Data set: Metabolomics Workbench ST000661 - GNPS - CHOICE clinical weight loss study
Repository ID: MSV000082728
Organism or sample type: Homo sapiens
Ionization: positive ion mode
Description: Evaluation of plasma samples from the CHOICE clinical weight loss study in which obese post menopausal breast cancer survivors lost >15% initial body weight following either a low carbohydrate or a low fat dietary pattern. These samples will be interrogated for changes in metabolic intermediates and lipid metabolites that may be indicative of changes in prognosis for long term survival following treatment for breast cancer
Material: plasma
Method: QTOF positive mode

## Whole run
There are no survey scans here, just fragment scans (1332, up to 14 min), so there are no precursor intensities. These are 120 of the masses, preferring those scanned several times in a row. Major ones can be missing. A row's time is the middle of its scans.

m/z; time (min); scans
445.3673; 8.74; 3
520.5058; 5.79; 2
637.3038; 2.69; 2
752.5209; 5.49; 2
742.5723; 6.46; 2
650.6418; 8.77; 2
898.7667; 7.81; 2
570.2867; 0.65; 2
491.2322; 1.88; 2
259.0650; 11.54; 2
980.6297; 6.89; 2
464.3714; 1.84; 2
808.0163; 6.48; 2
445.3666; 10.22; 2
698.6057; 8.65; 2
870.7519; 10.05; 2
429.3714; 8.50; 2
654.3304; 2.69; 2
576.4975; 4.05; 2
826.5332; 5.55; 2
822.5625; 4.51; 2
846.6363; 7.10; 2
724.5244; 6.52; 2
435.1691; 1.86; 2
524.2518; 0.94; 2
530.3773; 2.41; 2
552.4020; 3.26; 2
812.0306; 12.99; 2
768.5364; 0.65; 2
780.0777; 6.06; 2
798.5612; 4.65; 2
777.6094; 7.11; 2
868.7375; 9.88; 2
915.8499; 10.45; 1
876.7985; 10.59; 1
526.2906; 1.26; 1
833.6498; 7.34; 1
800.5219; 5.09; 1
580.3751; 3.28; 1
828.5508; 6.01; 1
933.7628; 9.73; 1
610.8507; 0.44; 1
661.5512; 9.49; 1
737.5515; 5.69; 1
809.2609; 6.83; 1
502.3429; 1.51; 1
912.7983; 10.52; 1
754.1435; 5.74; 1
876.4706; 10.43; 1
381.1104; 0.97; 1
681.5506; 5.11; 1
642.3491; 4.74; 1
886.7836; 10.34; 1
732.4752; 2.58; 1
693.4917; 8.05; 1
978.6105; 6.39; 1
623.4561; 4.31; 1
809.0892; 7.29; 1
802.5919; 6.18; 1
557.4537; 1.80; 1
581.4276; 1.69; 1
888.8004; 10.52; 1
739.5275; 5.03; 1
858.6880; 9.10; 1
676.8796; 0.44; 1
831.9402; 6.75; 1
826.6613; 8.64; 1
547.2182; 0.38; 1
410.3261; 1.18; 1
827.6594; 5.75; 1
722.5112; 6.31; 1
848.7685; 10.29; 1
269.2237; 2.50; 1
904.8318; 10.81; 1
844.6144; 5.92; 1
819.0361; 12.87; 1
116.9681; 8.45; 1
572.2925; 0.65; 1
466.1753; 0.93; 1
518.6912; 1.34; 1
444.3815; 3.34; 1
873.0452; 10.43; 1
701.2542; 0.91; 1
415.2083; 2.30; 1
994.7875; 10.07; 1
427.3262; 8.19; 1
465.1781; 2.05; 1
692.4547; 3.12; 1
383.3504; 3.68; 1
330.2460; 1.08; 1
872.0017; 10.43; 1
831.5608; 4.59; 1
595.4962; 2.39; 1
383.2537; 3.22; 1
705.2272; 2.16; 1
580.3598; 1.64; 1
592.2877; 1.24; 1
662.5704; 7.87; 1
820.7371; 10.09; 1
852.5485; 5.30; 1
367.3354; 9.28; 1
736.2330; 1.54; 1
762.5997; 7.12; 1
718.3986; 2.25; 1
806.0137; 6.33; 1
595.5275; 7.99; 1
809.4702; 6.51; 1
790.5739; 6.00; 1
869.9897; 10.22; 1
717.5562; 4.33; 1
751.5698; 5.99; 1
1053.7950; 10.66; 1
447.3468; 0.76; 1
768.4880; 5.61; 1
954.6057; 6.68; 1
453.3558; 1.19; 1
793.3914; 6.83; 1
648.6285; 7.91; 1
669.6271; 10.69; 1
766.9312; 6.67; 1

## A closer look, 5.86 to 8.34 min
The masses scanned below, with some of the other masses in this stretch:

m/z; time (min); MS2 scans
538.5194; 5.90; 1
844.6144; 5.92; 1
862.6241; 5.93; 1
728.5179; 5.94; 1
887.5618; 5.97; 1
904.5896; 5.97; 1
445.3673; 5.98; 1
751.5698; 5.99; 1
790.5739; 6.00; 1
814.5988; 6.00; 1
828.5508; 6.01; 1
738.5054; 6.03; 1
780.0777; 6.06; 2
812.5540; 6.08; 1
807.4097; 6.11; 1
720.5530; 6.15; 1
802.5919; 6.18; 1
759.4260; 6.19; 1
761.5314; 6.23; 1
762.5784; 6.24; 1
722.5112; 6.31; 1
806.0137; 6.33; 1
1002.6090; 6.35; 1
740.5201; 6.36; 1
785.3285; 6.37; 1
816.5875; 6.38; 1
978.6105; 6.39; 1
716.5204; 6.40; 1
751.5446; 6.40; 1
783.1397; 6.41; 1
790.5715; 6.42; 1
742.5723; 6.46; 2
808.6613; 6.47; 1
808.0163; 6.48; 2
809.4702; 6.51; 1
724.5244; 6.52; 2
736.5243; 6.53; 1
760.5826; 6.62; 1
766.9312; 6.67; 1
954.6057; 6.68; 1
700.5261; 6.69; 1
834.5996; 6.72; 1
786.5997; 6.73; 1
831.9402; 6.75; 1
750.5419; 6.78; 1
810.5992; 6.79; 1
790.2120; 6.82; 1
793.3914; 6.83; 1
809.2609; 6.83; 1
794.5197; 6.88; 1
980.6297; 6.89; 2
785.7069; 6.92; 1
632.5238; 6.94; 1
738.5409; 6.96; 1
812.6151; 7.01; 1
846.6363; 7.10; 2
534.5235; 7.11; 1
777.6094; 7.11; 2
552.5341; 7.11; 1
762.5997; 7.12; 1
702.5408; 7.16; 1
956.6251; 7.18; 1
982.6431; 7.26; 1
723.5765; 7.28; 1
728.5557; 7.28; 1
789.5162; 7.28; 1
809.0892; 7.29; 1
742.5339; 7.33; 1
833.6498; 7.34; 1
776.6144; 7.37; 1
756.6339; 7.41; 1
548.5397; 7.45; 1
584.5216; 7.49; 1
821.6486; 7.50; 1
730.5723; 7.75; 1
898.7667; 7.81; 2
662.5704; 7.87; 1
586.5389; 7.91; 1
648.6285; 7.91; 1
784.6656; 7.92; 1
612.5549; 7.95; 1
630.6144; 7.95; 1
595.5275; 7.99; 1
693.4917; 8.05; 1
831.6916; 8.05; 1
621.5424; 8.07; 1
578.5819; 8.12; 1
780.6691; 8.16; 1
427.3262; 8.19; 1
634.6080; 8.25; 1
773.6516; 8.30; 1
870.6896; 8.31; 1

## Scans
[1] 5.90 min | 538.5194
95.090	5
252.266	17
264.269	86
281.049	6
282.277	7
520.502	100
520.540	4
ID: Tentative composition C34H68NO3+. This ion alone may not settle the call.

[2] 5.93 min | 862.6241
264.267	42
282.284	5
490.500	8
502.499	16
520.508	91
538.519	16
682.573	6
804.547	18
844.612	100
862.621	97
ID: A weak lead: Hex2Cer 34:1;O2, C46H87NO13, [M+H]+. (p = 0.66).
Peak assignments: m/z 862.621 precursor; m/z 844.612 C46H86NO12+; m/z 804.547 C42H78NO13+; m/z 538.519 C34H68NO3+; m/z 520.508 C34H66NO2+; m/z 502.499 C34H64NO+; m/z 490.500 C33H64NO+

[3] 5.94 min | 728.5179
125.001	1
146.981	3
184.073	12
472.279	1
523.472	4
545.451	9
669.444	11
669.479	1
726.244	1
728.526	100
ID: Tentative composition C38H76NNaO8P+. (p = 0.75).
Peak assignments: m/z 728.526 precursor; m/z 472.279 C22H44NNaO6P+

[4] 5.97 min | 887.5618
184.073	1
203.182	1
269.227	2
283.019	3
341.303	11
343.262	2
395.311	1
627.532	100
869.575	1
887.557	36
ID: The ion is C47H84O13P+. A better scan would help confirm this.

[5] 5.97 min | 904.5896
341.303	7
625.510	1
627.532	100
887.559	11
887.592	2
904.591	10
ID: PI 38:4, C47H83O13P, [M+NH4]+; phosphatidylinositol by its class-specific fragments. Only the total of carbons and double bonds is known.

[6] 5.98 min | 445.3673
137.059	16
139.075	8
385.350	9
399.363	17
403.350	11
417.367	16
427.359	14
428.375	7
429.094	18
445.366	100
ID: Tentative composition C29H49O3+.

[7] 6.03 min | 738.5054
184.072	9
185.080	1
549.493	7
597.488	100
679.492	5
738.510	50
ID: The ion is C41H73NO8P+. (p = 0.97). Likely class: Glycerophospholipids.
Peak assignments: m/z 738.510 precursor; m/z 597.488 C39H65O4+

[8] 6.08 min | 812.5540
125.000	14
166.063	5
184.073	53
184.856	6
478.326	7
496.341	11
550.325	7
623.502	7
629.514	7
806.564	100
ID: Tentative composition C46H80NNaO7P+. This ion alone may not settle the call.

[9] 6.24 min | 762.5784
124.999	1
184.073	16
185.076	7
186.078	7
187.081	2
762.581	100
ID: Tentative composition C43H82NNaO6P+. This ion alone may not settle the call. (p = 0.53)

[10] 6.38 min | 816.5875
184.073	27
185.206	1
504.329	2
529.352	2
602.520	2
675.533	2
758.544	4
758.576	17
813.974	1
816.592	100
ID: The ion is C46H84NNaO7P+. (p = 0.96). Likely class: Glycerophospholipids. This ion alone may not settle the call.
Peak assignments: m/z 816.592 precursor; m/z 758.544 C43H78NNaO6P+

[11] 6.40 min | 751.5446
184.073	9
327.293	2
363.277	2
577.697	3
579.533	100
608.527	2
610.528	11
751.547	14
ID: The ion is C40H80O10P+. (p = 1.00). Likely class: Glycerophospholipids.
Peak assignments: m/z 751.547 precursor; m/z 579.533 C37H71O4+

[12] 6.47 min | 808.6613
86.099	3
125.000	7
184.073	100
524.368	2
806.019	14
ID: Tentative composition C44H92N2O8P+. The selected precursor is its M+1 isotope peak. (p = 0.72)

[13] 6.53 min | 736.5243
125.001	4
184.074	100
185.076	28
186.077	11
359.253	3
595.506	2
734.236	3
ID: Level 3: PC O-34:6 | C42H74NO7P | [M+H]+. Only the total of carbons and double bonds is known.
Peak assignments: m/z 184.074 C5H15NO4P+; m/z 125.001 C2H6O4P+

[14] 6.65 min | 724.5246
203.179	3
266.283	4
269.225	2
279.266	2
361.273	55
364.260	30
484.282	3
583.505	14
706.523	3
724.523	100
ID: PE O-36:5, C41H74NO7P, [M+H]+ (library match). Sum composition; the individual chains are not resolved.
Peak assignments: m/z 724.523 precursor; m/z 484.282 C25H43NO6P+; m/z 364.260 C18H39NO4P+; m/z 361.273 C23H37O3+; m/z 266.283 C18H36N+

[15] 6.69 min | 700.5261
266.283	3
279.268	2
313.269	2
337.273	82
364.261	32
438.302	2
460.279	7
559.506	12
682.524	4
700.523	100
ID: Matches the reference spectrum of PE O-34:3: C39H74NO7P, ion [M+H]+.
Peak assignments: m/z 700.523 precursor; m/z 364.261 C18H39NO4P+; m/z 337.273 C21H37O3+

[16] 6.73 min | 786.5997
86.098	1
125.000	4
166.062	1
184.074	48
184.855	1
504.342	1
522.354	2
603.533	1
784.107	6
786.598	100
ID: phosphatidylcholine; PC 36:2; C44H84NO8P; [M+H]+.
Peak assignments: m/z 786.598 precursor; m/z 184.074 C5H15NO4P+; m/z 125.000 C2H6O4P+

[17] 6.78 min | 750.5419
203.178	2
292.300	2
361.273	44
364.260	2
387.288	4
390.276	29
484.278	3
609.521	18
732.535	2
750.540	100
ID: C43H77NO7P+; most likely C43H76NO7P as [M+H]+. No structure assigned. (p = 0.99). Likely class: Glycerophospholipids.
Peak assignments: m/z 750.540 precursor; m/z 732.535 C43H75NO6P+; m/z 390.276 C20H41NO4P+; m/z 364.260 C18H39NO4P+; m/z 361.273 C23H37O3+; m/z 292.300 C20H38N+

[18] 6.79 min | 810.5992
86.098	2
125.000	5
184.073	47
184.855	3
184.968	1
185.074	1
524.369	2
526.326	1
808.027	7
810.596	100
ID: [M+H]+ of PC 38:4, C46H84NO8P (rule-based lipid annotation).
Peak assignments: m/z 810.596 precursor; m/z 184.073 C5H15NO4P+; m/z 125.000 C2H6O4P+

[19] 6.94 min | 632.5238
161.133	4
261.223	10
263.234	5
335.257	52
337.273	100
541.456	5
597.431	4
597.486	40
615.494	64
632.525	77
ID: [M+NH4]+ of DG 18:2_18:3, C39H66O5 (rule-based lipid annotation).
Peak assignments: m/z 632.525 precursor; m/z 597.486 C39H65O4+; m/z 337.273 C21H37O3+; m/z 335.257 C21H35O3+; m/z 261.223 C18H29O+; m/z 161.133 C12H17+

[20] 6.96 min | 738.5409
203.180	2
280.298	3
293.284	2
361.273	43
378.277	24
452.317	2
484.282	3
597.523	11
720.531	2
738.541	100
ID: C42H77NO7P+; most likely C42H76NO7P as [M+H]+. No structure assigned. (p = 0.99).
Peak assignments: m/z 738.541 precursor; m/z 720.531 C42H75NO6P+; m/z 597.523 C40H69O3+; m/z 484.282 C25H43NO6P+; m/z 378.277 C19H41NO4P+; m/z 361.273 C23H37O3+; m/z 293.284 C20H37O+

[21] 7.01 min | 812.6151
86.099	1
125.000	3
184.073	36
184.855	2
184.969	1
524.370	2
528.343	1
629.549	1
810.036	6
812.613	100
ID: Lipid: PC 38:3 (C46H86NO8P, [M+H]+). Only the total of carbons and double bonds is known.
Peak assignments: m/z 812.613 precursor; m/z 524.370 C26H55NO7P+; m/z 184.073 C5H15NO4P+; m/z 125.000 C2H6O4P+

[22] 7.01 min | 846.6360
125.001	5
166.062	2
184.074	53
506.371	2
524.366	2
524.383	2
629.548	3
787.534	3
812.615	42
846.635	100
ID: Level 3: PC O-42:7 | C50H88NO7P | [M+H]+. Sum composition; the individual chains are not resolved.
Peak assignments: m/z 846.635 precursor; m/z 184.074 C5H15NO4P+

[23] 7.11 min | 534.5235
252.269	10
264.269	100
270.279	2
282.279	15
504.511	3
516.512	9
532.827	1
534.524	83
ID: The ion is C35H68NO2+. (p = 1.00).
Peak assignments: m/z 534.524 precursor; m/z 516.512 C35H66NO+; m/z 282.279 C18H36NO+; m/z 264.269 C18H34N+; m/z 252.269 C17H34N+

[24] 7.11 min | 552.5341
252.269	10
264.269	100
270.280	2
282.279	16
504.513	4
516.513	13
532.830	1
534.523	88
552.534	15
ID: [M+H]+ of Cer 18:1;O2/17:0, C35H69NO3 (rule-based lipid annotation). Double-bond positions are not determined.
Peak assignments: m/z 552.534 precursor; m/z 534.523 C35H68NO2+; m/z 516.513 C35H66NO+; m/z 282.279 C18H36NO+; m/z 264.269 C18H34N+; m/z 252.269 C17H34N+

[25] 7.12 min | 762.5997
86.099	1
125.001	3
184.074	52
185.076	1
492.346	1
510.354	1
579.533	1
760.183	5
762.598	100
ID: phosphatidylcholine; PC 34:0; C42H84NO8P; [M+H]+.
Peak assignments: m/z 762.598 precursor; m/z 184.074 C5H15NO4P+; m/z 125.001 C2H6O4P+

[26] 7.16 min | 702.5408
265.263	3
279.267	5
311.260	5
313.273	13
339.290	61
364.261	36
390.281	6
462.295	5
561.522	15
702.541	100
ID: C39H77NO7P+; most likely C39H76NO7P as [M+H]+. No structure assigned. (p = 0.99). Likely class: Glycerophospholipids.
Peak assignments: m/z 702.541 precursor; m/z 561.522 C37H69O3+; m/z 364.261 C18H39NO4P+; m/z 339.290 C21H39O3+; m/z 313.273 C19H37O3+

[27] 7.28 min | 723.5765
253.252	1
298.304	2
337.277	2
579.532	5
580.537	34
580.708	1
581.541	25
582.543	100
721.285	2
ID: Tentative composition C43H79O8+. This ion alone may not settle the call.

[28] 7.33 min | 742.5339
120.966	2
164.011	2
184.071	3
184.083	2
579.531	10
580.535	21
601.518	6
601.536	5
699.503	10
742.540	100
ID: The ion is C39H78NNaO8P+. (p = 0.92).
Peak assignments: m/z 742.540 precursor; m/z 601.536 C36H74O4P+; m/z 601.518 C37H70NaO4+; m/z 579.531 C35H72NaO4+

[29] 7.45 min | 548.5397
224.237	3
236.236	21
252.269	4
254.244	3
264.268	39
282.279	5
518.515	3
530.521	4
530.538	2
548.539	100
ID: Level 3: Cer 36:1;O2 | C36H71NO3 | [M+H-H2O]+. Only the total of carbons and double bonds is known.
Peak assignments: m/z 548.539 precursor; m/z 282.279 C18H36NO+; m/z 264.268 C18H34N+; m/z 252.269 C17H34N+; m/z 224.237 C15H30N+

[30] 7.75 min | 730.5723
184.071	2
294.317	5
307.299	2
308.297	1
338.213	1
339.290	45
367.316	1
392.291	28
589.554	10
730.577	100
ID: The ion is C41H81NO7P+. (p = 1.00). Likely class: Glycerophospholipids.
Peak assignments: m/z 730.577 precursor; m/z 589.554 C39H73O3+; m/z 339.290 C21H39O3+; m/z 307.299 C21H39O+; m/z 294.317 C20H40N+

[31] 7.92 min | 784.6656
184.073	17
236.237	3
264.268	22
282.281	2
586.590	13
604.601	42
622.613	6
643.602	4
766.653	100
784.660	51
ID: Ion C46H90NO8+; neutral C46H89NO8, RDBE 3; structure open.
Peak assignments: m/z 784.660 precursor; m/z 766.653 C46H88NO7+; m/z 643.602 C43H79O3+; m/z 622.613 C40H80NO3+; m/z 604.601 C40H78NO2+; m/z 264.268 C18H34N+

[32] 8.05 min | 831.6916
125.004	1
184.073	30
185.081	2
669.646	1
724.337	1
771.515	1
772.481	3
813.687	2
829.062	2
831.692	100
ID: C47H96N2O7P+; most likely C47H95N2O7P as [M+H]+. No structure assigned. (p = 0.92).
Peak assignments: m/z 831.692 precursor; m/z 813.687 C47H94N2O6P+; m/z 185.081 C9H13O4+; m/z 184.073 C5H15NO4P+

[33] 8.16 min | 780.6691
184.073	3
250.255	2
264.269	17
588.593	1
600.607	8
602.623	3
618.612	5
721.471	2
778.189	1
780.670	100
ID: C47H90NO7+; most likely C47H91NO8 as [M+H-H2O]+. No structure assigned. (p = 0.93).
Peak assignments: m/z 780.670 precursor; m/z 618.612 C45H78+•; m/z 602.623 C41H80NO+; m/z 600.607 C41H78NO+; m/z 264.269 C18H34N+; m/z 250.255 C17H32N+

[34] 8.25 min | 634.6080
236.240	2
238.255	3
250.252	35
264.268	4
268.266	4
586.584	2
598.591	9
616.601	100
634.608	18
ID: C41H80NO3+; most likely C41H79NO3 as [M+H]+. No structure assigned. (p = 0.99). Likely class: Sphingolipids.
Peak assignments: m/z 634.608 precursor; m/z 616.601 C41H78NO2+; m/z 598.591 C41H76NO+; m/z 264.268 C18H34N+

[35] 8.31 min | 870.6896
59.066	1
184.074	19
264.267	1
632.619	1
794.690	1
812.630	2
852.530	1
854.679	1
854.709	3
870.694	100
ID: Fragments are those of a phosphatidylcholine. Mass fits PC 42:2, C50H96NO8P, as [M+H]+. Only the total of carbons and double bonds is known.
Peak assignments: m/z 870.694 precursor; m/z 184.074 C5H15NO4P+

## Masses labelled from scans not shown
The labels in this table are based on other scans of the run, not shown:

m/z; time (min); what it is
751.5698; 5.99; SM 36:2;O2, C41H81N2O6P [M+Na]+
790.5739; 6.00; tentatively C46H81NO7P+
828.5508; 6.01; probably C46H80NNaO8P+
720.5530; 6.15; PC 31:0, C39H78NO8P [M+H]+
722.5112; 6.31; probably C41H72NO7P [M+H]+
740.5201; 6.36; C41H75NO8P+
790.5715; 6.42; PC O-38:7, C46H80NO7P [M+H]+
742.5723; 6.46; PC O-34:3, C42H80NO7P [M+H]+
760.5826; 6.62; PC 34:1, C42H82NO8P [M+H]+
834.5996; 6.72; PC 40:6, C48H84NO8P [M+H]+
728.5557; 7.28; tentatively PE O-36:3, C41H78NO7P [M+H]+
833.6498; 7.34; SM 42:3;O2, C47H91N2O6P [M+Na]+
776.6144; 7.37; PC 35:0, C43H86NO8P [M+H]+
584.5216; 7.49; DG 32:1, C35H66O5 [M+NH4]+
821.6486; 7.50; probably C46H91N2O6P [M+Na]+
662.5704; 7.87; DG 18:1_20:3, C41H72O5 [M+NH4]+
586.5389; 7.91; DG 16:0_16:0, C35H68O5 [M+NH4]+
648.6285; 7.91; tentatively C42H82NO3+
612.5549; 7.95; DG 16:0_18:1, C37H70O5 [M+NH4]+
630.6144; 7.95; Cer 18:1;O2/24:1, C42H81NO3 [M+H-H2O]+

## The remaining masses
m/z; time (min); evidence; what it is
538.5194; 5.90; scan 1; tentatively C34H68NO3+
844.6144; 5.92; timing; probably [M+H-H2O]+ of the molecule that gives 862.6241 (tentatively Hex2Cer 34:1;O2)
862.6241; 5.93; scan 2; tentatively Hex2Cer 34:1;O2, C46H87NO13 [M+H]+
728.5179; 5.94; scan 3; tentatively C38H76NNaO8P+
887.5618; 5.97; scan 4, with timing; probably [M+H]+ of the molecule that gives 904.5896 (PI 38:4)
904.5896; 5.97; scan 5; PI 38:4, C47H83O13P [M+NH4]+
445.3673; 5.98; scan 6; tentatively C29H49O3+
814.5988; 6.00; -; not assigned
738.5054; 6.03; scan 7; C41H73NO8P+
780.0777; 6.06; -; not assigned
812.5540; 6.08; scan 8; tentatively C46H80NNaO7P+
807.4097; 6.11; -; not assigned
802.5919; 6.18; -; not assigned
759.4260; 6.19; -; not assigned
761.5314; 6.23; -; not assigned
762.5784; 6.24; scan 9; tentatively C43H82NNaO6P+
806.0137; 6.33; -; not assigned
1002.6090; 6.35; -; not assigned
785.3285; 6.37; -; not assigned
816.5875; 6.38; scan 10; probably C46H84NNaO7P+
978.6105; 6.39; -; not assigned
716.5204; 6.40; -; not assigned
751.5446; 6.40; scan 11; C40H80O10P+
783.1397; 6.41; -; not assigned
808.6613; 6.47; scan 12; perhaps an isotope peak of C44H92N2O8P+
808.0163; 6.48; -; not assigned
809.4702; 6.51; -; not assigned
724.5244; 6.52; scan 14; putatively PE O-36:5, C41H74NO7P [M+H]+
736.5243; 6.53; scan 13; PC O-34:6, C42H74NO7P [M+H]+
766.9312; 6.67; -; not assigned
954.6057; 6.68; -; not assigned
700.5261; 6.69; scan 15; putatively PE O-34:3, C39H74NO7P [M+H]+
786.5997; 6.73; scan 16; PC 36:2, C44H84NO8P [M+H]+
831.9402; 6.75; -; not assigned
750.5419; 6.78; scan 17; probably C43H76NO7P [M+H]+
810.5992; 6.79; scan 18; PC 38:4, C46H84NO8P [M+H]+
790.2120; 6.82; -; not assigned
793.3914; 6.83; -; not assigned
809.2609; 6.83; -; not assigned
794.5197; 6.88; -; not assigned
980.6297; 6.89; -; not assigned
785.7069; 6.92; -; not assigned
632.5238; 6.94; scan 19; DG 18:2_18:3, C39H66O5 [M+NH4]+
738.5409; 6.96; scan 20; probably C42H76NO7P [M+H]+
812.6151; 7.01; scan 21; PC 38:3, C46H86NO8P [M+H]+
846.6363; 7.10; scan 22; PC O-42:7, C50H88NO7P [M+H]+
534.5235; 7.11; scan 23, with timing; probably [M+H-H2O]+ of the molecule that gives 552.5341 (Cer 18:1;O2/17:0)
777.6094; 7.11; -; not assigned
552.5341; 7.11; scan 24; Cer 18:1;O2/17:0, C35H69NO3 [M+H]+
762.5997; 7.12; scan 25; PC 34:0, C42H84NO8P [M+H]+
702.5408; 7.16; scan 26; probably C39H76NO7P [M+H]+
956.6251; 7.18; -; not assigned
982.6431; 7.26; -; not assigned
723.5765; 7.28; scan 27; tentatively C43H79O8+
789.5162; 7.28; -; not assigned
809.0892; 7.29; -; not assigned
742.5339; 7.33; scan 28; C39H78NNaO8P+
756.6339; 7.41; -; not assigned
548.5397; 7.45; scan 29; Cer 36:1;O2, C36H71NO3 [M+H-H2O]+
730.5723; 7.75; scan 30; C41H81NO7P+
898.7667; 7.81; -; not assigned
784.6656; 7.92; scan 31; C46H90NO8+
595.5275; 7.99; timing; probably [M+H]+ of the molecule that gives 612.5549 (DG 16:0_18:1)
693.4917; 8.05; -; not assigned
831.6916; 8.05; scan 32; probably C47H95N2O7P [M+H]+
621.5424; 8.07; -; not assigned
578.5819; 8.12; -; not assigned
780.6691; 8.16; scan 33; probably C47H91NO8 [M+H-H2O]+
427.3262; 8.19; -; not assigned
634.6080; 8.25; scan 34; probably C41H79NO3 [M+H]+
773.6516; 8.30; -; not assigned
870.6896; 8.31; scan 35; PC 42:2, C50H96NO8P [M+H]+

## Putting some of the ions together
- At 5.93 min, 2 masses probably come from one molecule, tentatively Hex2Cer 34:1;O2 (C46H87NO13): 862.6241 [M+H]+ and 844.6144 [M+H-H2O]+.
- At 5.97 min, 2 masses probably come from one molecule, PI 38:4 (C47H83O13P): 904.5896 [M+NH4]+ and 887.5618 [M+H]+.
- At 7.11 min, 2 masses probably come from one molecule, Cer 18:1;O2/17:0 (C35H69NO3): 552.5341 [M+H]+ and 534.5235 [M+H-H2O]+.
- At 7.95 min, 2 masses probably come from one molecule, DG 16:0_18:1 (C37H70O5): 612.5549 [M+NH4]+ and 595.5275 [M+H]+.